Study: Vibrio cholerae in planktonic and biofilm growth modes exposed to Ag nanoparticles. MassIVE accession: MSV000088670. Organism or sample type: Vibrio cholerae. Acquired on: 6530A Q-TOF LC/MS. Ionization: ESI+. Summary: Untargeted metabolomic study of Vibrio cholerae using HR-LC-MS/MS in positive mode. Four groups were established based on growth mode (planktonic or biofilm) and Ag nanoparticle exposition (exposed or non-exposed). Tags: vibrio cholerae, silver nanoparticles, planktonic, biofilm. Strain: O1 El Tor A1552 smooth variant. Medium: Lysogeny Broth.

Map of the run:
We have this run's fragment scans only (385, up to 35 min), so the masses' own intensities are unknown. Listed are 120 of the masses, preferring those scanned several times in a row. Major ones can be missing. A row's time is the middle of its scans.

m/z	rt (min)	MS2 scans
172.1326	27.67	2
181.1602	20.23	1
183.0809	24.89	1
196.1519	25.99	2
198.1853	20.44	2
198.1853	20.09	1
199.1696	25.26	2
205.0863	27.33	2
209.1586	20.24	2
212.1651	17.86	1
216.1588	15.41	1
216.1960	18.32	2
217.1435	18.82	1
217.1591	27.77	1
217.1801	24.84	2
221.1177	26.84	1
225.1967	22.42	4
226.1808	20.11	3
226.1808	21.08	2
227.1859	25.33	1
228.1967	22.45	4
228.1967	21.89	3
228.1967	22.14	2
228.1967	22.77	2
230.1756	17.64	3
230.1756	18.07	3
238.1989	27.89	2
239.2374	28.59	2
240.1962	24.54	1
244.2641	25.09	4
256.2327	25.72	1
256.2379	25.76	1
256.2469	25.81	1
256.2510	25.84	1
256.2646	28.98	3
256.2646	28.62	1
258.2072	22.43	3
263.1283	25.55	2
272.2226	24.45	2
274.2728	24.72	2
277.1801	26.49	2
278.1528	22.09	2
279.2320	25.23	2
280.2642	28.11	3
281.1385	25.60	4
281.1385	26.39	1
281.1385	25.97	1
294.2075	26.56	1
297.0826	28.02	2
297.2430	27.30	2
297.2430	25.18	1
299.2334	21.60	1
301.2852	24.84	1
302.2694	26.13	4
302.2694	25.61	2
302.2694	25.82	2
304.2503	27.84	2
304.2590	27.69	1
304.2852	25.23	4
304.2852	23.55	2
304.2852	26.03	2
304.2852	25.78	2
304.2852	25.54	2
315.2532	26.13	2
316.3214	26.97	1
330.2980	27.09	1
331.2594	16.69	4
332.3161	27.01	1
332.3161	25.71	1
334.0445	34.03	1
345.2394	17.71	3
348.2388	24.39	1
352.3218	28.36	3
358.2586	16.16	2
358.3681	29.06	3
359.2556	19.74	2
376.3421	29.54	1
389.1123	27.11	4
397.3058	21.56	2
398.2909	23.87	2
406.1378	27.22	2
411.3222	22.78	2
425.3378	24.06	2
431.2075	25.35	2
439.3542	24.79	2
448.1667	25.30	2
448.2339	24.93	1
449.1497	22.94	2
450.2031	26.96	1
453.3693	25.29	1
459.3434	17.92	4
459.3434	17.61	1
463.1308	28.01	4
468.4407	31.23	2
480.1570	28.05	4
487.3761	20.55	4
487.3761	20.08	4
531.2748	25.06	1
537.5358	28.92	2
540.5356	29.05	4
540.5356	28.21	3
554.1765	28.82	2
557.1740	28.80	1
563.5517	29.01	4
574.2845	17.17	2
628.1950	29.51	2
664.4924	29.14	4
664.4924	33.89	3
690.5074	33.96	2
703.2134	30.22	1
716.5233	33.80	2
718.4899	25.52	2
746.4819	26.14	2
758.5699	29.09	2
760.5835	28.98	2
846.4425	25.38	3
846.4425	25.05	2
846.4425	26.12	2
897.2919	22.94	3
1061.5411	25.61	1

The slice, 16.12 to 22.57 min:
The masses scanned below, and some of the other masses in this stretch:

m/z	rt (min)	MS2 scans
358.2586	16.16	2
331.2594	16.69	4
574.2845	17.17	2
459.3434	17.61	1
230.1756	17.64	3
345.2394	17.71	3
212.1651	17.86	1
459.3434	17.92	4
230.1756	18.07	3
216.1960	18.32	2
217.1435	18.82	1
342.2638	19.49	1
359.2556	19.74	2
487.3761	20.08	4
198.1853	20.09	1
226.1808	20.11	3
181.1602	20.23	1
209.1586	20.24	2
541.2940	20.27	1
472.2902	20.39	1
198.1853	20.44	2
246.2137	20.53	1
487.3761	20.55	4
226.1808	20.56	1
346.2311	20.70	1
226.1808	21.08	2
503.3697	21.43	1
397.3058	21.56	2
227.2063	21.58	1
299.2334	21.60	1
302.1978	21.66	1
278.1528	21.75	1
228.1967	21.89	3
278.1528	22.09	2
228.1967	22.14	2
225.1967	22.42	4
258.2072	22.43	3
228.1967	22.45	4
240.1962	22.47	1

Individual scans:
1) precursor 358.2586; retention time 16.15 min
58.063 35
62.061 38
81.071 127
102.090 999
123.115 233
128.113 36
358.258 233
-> Formula candidates: C19H36NO5+, score 0.17. Low-mass fragments fit 102.090 C5H12NO+.

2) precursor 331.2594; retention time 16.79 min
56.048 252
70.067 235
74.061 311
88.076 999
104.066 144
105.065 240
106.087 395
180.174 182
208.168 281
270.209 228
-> Low-mass fragments fit 105.065 C3H9N2O2+, 88.076 C4H10NO+.

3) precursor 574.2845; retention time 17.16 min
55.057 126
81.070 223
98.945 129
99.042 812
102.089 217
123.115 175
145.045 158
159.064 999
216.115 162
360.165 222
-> Low-mass fragments fit 159.064 C7H11O4+, 81.070 C6H9+.

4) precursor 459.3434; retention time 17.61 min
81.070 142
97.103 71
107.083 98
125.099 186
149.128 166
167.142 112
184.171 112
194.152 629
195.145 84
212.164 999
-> Best ion formula, uncertain: C24H47N2O6+.
Peak assignments:
212.164 = C12H22NO2+
194.152 = C12H20NO+
167.142 = C11H19O+
149.128 = C6H17N2O2+
81.070 = C6H9+

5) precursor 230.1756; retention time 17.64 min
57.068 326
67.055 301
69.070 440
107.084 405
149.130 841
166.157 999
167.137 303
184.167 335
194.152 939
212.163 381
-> Best ion formula, uncertain: C12H24NO3+. The call may need more than this one scan.
Peak assignments:
212.163 = C12H22NO2+ (H2O lost)
194.152 = C12H20NO+ (2 H2O lost)
166.157 = C11H20N+ (CH2O2 + H2O lost)
107.084 = C8H11+
69.070 = C5H9+ (C7H15NO3 lost)
Candidates for C12H23NO3 [M+H]+, with the chance of each:
12-amino-12-oxododecanoic acid, NC(=O)CCCCCCCCCCC(=O)O (in silico), p=11%
other, p=89%

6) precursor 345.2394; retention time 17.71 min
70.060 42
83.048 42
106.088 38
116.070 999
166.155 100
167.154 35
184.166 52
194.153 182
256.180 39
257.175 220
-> Formula candidates: C17H33N2O5+, score 0.20. Low-mass fragments fit 116.070 C5H10NO2+.

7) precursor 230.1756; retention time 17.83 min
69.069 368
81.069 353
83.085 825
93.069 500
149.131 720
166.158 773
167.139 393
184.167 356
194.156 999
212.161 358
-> The ion is C12H24NO3+. This ion alone may not settle the call.

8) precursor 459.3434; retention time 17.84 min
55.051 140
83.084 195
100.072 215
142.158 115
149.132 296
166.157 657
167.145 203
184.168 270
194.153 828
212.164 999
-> Best ion formula, uncertain: C24H47N2O6+.
Peak assignments:
212.164 = C12H22NO2+
194.153 = C12H20NO+
184.168 = C11H22NO+
166.157 = C11H20N+
149.132 = C11H17+
142.158 = C9H20N+
83.084 = C6H11+

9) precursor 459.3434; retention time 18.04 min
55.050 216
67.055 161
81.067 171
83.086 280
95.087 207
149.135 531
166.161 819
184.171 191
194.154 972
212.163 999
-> Unknown.

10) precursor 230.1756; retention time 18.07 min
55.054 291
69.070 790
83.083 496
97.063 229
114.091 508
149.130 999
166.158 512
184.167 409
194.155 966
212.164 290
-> Losses from the precursor: H2O to 212.164, CH2O2 + H2O to 166.158. Low-mass fragments fit 166.158 C11H20N+, 114.091 C6H12NO+, 69.070 C5H9+, 55.054 C4H7+.

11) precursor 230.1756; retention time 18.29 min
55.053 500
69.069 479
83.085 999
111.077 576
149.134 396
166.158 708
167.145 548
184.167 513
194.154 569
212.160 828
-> Best ion formula, uncertain: C12H24NO3+. The call may need more than this one scan.
Peak assignments:
194.154 = C12H20NO+ (2 H2O lost)
166.158 = C11H20N+ (CH2O2 + H2O lost)
83.085 = C6H11+ (C6H13NO3 lost)
69.069 = C5H9+ (C7H15NO3 lost)
55.053 = C4H7+ (C8H17NO3 lost)
Candidates for C12H23NO3 [M+H]+, with the chance of each:
12-amino-12-oxododecanoic acid, NC(=O)CCCCCCCCCCC(=O)O (in silico), p=13%
other, p=87%

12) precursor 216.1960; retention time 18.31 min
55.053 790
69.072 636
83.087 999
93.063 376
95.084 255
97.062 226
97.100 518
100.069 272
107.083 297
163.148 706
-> The ion is C12H26NO2+. This scan alone may not settle the call.

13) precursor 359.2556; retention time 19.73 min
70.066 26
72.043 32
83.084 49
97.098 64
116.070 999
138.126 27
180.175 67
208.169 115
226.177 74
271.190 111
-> Formula candidates: C18H35N2O5+, score 0.11. Low-mass fragments fit 116.070 C5H10NO2+.

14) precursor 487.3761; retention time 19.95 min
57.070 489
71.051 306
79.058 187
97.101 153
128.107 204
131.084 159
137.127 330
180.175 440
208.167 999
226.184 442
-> Low-mass fragments fit 128.107 C7H14NO+, 97.101 C7H13+.

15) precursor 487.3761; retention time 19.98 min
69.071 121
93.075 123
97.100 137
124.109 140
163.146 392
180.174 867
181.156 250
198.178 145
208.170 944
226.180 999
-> No confident match or formula.

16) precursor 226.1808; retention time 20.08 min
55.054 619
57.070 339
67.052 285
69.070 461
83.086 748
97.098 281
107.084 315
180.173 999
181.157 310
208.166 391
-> Best ion formula, uncertain: C13H24NO2+. The call may need more than this one scan.
Peak assignments:
181.157 = C12H21O+ (CH3NO lost)
107.084 = C8H11+ (C5H13NO2 lost)
83.086 = C6H11+ (C7H13NO2 lost)
69.070 = C5H9+ (C8H15NO2 lost)
57.070 = C4H9+ (C9H15NO2 lost)
55.054 = C4H7+ (C9H17NO2 lost)

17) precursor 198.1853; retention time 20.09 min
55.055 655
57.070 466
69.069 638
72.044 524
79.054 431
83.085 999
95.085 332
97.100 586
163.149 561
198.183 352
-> The ion is C12H24NO+.
Peak assignments:
198.183 = C12H24NO+ (precursor)
97.100 = C7H13+ (C5H11NO lost)
95.085 = C7H11+ (C5H13NO lost)
83.085 = C6H11+ (C6H13NO lost)
79.054 = C6H7+
72.044 = C3H6NO+ (C9H18 lost)
69.069 = C5H9+ (C7H15NO lost)
57.070 = C4H9+ (C8H15NO lost)
55.055 = C4H7+ (C8H17NO lost)

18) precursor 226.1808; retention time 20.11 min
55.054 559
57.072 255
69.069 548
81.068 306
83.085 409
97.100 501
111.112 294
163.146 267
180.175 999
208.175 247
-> Best ion formula, uncertain: C13H24NO2+. The call may need more than this one scan.
Peak assignments:
180.175 = C12H22N+ (CH2O2 lost)
97.100 = C7H13+ (C6H11NO2 lost)
83.085 = C6H11+ (C7H13NO2 lost)
69.069 = C5H9+ (C8H15NO2 lost)
55.054 = C4H7+ (C9H17NO2 lost)

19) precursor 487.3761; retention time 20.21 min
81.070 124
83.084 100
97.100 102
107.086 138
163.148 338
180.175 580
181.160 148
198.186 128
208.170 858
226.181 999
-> Low-mass fragments fit 81.070 C6H9+.

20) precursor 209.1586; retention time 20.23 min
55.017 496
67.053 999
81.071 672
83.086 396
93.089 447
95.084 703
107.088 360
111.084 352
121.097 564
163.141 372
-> Low-mass fragments fit 121.097 C4H13N2O2+.

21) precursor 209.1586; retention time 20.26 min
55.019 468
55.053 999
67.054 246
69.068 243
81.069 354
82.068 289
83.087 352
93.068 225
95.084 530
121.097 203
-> Low-mass fragments fit 121.097 C4H13N2O2+.

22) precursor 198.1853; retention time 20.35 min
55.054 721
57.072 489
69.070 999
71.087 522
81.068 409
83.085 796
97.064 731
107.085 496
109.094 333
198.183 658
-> Formula candidates: C12H24NO+, score 0.49. Low-mass fragments fit 83.085 C6H11+, 69.070 C5H9+, 55.054 C4H7+.

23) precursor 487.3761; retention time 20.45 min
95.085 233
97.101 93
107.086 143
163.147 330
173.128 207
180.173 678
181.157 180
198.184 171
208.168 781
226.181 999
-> Best ion formula, uncertain: C26H51N2O6+.
Peak assignments:
208.168 = C13H22NO+
198.184 = C12H24NO+
181.157 = C12H21O+
180.173 = C12H22N+
173.128 = C8H17N2O2+
163.147 = C12H19+
97.101 = C7H13+
95.085 = C7H11+

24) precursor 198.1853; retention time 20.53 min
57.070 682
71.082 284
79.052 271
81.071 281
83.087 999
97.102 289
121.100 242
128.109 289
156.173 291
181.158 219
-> Best ion formula, uncertain: C12H24NO+. The call may need more than this one scan.

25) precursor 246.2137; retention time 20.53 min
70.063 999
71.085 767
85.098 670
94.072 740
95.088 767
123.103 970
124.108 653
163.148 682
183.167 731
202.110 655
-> Unassigned.

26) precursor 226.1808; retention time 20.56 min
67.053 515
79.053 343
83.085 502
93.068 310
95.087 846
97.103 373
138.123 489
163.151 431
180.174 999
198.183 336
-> Best ion formula, uncertain: C13H24NO2+. The call may need more than this one scan. Much of the strong signal is not assigned to this ion.

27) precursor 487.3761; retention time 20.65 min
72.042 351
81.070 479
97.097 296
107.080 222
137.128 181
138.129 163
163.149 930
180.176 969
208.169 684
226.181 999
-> Low-mass fragments fit 81.070 C6H9+.

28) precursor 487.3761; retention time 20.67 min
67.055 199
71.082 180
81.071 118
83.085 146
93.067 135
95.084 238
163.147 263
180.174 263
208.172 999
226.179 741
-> Low-mass fragments fit 163.147 C12H19+, 83.085 C6H11+.

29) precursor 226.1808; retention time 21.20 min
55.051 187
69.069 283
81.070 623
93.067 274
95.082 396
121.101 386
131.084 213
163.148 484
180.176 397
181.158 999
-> The ion is C13H24NO2+.
Peak assignments:
181.158 = C12H21O+ (CH3NO lost)
163.148 = C12H19+ (CH5NO2 lost)
131.084 = C10H11+
121.101 = C9H13+ (C4H11NO2 lost)
81.070 = C6H9+ (C7H15NO2 lost)
69.069 = C5H9+ (C8H15NO2 lost)

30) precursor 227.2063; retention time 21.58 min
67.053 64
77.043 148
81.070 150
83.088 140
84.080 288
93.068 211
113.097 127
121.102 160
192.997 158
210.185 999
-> Not annotated.

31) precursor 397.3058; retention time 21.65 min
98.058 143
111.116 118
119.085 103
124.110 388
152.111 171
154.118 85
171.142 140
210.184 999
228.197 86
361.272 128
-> Low-mass fragments fit 119.085 C9H11+, 111.116 C8H15+.

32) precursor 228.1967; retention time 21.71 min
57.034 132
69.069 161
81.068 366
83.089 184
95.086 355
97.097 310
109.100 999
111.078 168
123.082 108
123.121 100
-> Best ion formula, uncertain: C13H26NO2+. The call may need more than this one scan. Much of the strong signal is not assigned to this ion.

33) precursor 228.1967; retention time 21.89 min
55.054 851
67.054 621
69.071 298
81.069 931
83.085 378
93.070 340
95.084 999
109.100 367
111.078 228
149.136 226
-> Best ion formula, uncertain: C13H26NO2+. The call may need more than this one scan.
Peak assignments:
95.084 = C7H11+ (C6H15NO2 lost)
93.070 = C7H9+
83.085 = C6H11+ (C7H15NO2 lost)
81.069 = C6H9+ (C7H17NO2 lost)
67.054 = C5H7+ (C8H19NO2 lost)
55.054 = C4H7+ (C9H19NO2 lost)

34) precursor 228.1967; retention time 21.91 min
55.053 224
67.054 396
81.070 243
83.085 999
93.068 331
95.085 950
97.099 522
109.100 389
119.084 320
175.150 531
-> Best ion formula, uncertain: C13H26NO2+. The call may need more than this one scan.
Peak assignments:
119.084 = C9H11+
109.100 = C8H13+ (C5H13NO2 lost)
95.085 = C7H11+ (C6H15NO2 lost)
83.085 = C6H11+ (C7H15NO2 lost)
81.070 = C6H9+ (C7H17NO2 lost)
67.054 = C5H7+ (C8H19NO2 lost)
55.053 = C4H7+ (C9H19NO2 lost)

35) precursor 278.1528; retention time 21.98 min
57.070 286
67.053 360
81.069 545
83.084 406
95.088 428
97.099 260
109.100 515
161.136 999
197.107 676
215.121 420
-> Low-mass fragments fit 109.100 C8H13+.

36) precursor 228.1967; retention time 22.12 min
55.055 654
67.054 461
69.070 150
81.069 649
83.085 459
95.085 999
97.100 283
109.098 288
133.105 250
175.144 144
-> The ion is C13H26NO2+. This scan alone may not settle the call.
Peak assignments:
95.085 = C7H11+ (C6H15NO2 lost)
83.085 = C6H11+ (C7H15NO2 lost)
81.069 = C6H9+ (C7H17NO2 lost)
69.070 = C5H9+ (C8H17NO2 lost)
67.054 = C5H7+ (C8H19NO2 lost)

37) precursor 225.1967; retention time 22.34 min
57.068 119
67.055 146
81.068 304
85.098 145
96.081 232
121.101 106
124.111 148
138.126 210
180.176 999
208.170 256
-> Best ion formula, uncertain: C13H25N2O+. The call may need more than this one scan.

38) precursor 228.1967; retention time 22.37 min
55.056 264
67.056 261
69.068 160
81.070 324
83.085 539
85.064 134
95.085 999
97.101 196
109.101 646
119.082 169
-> The ion is C13H26NO2+.
Peak assignments:
109.101 = C8H13+ (C5H13NO2 lost)
97.101 = C7H13+ (C6H13NO2 lost)
95.085 = C7H11+ (C6H15NO2 lost)
85.064 = C5H9O+ (C8H17NO lost)
83.085 = C6H11+ (C7H15NO2 lost)

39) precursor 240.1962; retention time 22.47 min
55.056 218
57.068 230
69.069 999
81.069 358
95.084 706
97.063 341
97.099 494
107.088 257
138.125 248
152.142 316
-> The ion is C14H26NO2+. Much of the strong signal is not assigned to this ion.

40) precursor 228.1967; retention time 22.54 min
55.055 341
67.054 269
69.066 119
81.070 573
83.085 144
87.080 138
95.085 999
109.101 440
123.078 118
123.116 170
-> The ion is C13H26NO2+.
Peak assignments:
123.116 = C9H15+ (C4H11NO2 lost)
109.101 = C8H13+ (C5H13NO2 lost)
95.085 = C7H11+ (C6H15NO2 lost)
87.080 = C5H11O+ (C8H15NO lost)
83.085 = C6H11+ (C7H15NO2 lost)
81.070 = C6H9+ (C7H17NO2 lost)
67.054 = C5H7+ (C8H19NO2 lost)

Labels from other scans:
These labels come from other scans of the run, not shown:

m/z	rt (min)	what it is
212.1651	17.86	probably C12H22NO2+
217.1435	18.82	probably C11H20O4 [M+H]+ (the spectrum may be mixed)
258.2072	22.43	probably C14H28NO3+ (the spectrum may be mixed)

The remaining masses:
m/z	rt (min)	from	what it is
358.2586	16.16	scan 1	unknown
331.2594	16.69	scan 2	unknown
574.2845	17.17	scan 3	unknown
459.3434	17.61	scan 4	tentatively C24H47N2O6+
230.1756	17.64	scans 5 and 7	tentatively C12H24NO3+
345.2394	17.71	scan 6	unknown
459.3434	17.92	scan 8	tentatively C24H47N2O6+
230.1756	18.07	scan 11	tentatively C12H24NO3+
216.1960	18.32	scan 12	probably C12H26NO2+
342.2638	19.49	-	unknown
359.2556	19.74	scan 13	unknown
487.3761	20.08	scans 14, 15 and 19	unknown
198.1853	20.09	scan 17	C12H24NO+
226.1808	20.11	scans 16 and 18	tentatively C13H24NO2+
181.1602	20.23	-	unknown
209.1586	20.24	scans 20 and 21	unknown
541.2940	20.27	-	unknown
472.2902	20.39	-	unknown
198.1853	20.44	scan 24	tentatively C12H24NO+
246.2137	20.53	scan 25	unknown
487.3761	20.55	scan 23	tentatively C26H51N2O6+
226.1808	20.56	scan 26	tentatively C13H24NO2+ (the spectrum may be mixed)
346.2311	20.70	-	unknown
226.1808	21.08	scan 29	C13H24NO2+
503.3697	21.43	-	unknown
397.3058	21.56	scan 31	unknown
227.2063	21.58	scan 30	unknown
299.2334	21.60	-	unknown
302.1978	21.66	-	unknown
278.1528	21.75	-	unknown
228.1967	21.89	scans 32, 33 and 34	tentatively C13H26NO2+ (the spectrum may be mixed)
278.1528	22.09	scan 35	unknown
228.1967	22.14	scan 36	probably C13H26NO2+
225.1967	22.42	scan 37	tentatively C13H25N2O+
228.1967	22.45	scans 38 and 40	C13H26NO2+
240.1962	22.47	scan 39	probably C14H26NO2+ (the spectrum may be mixed)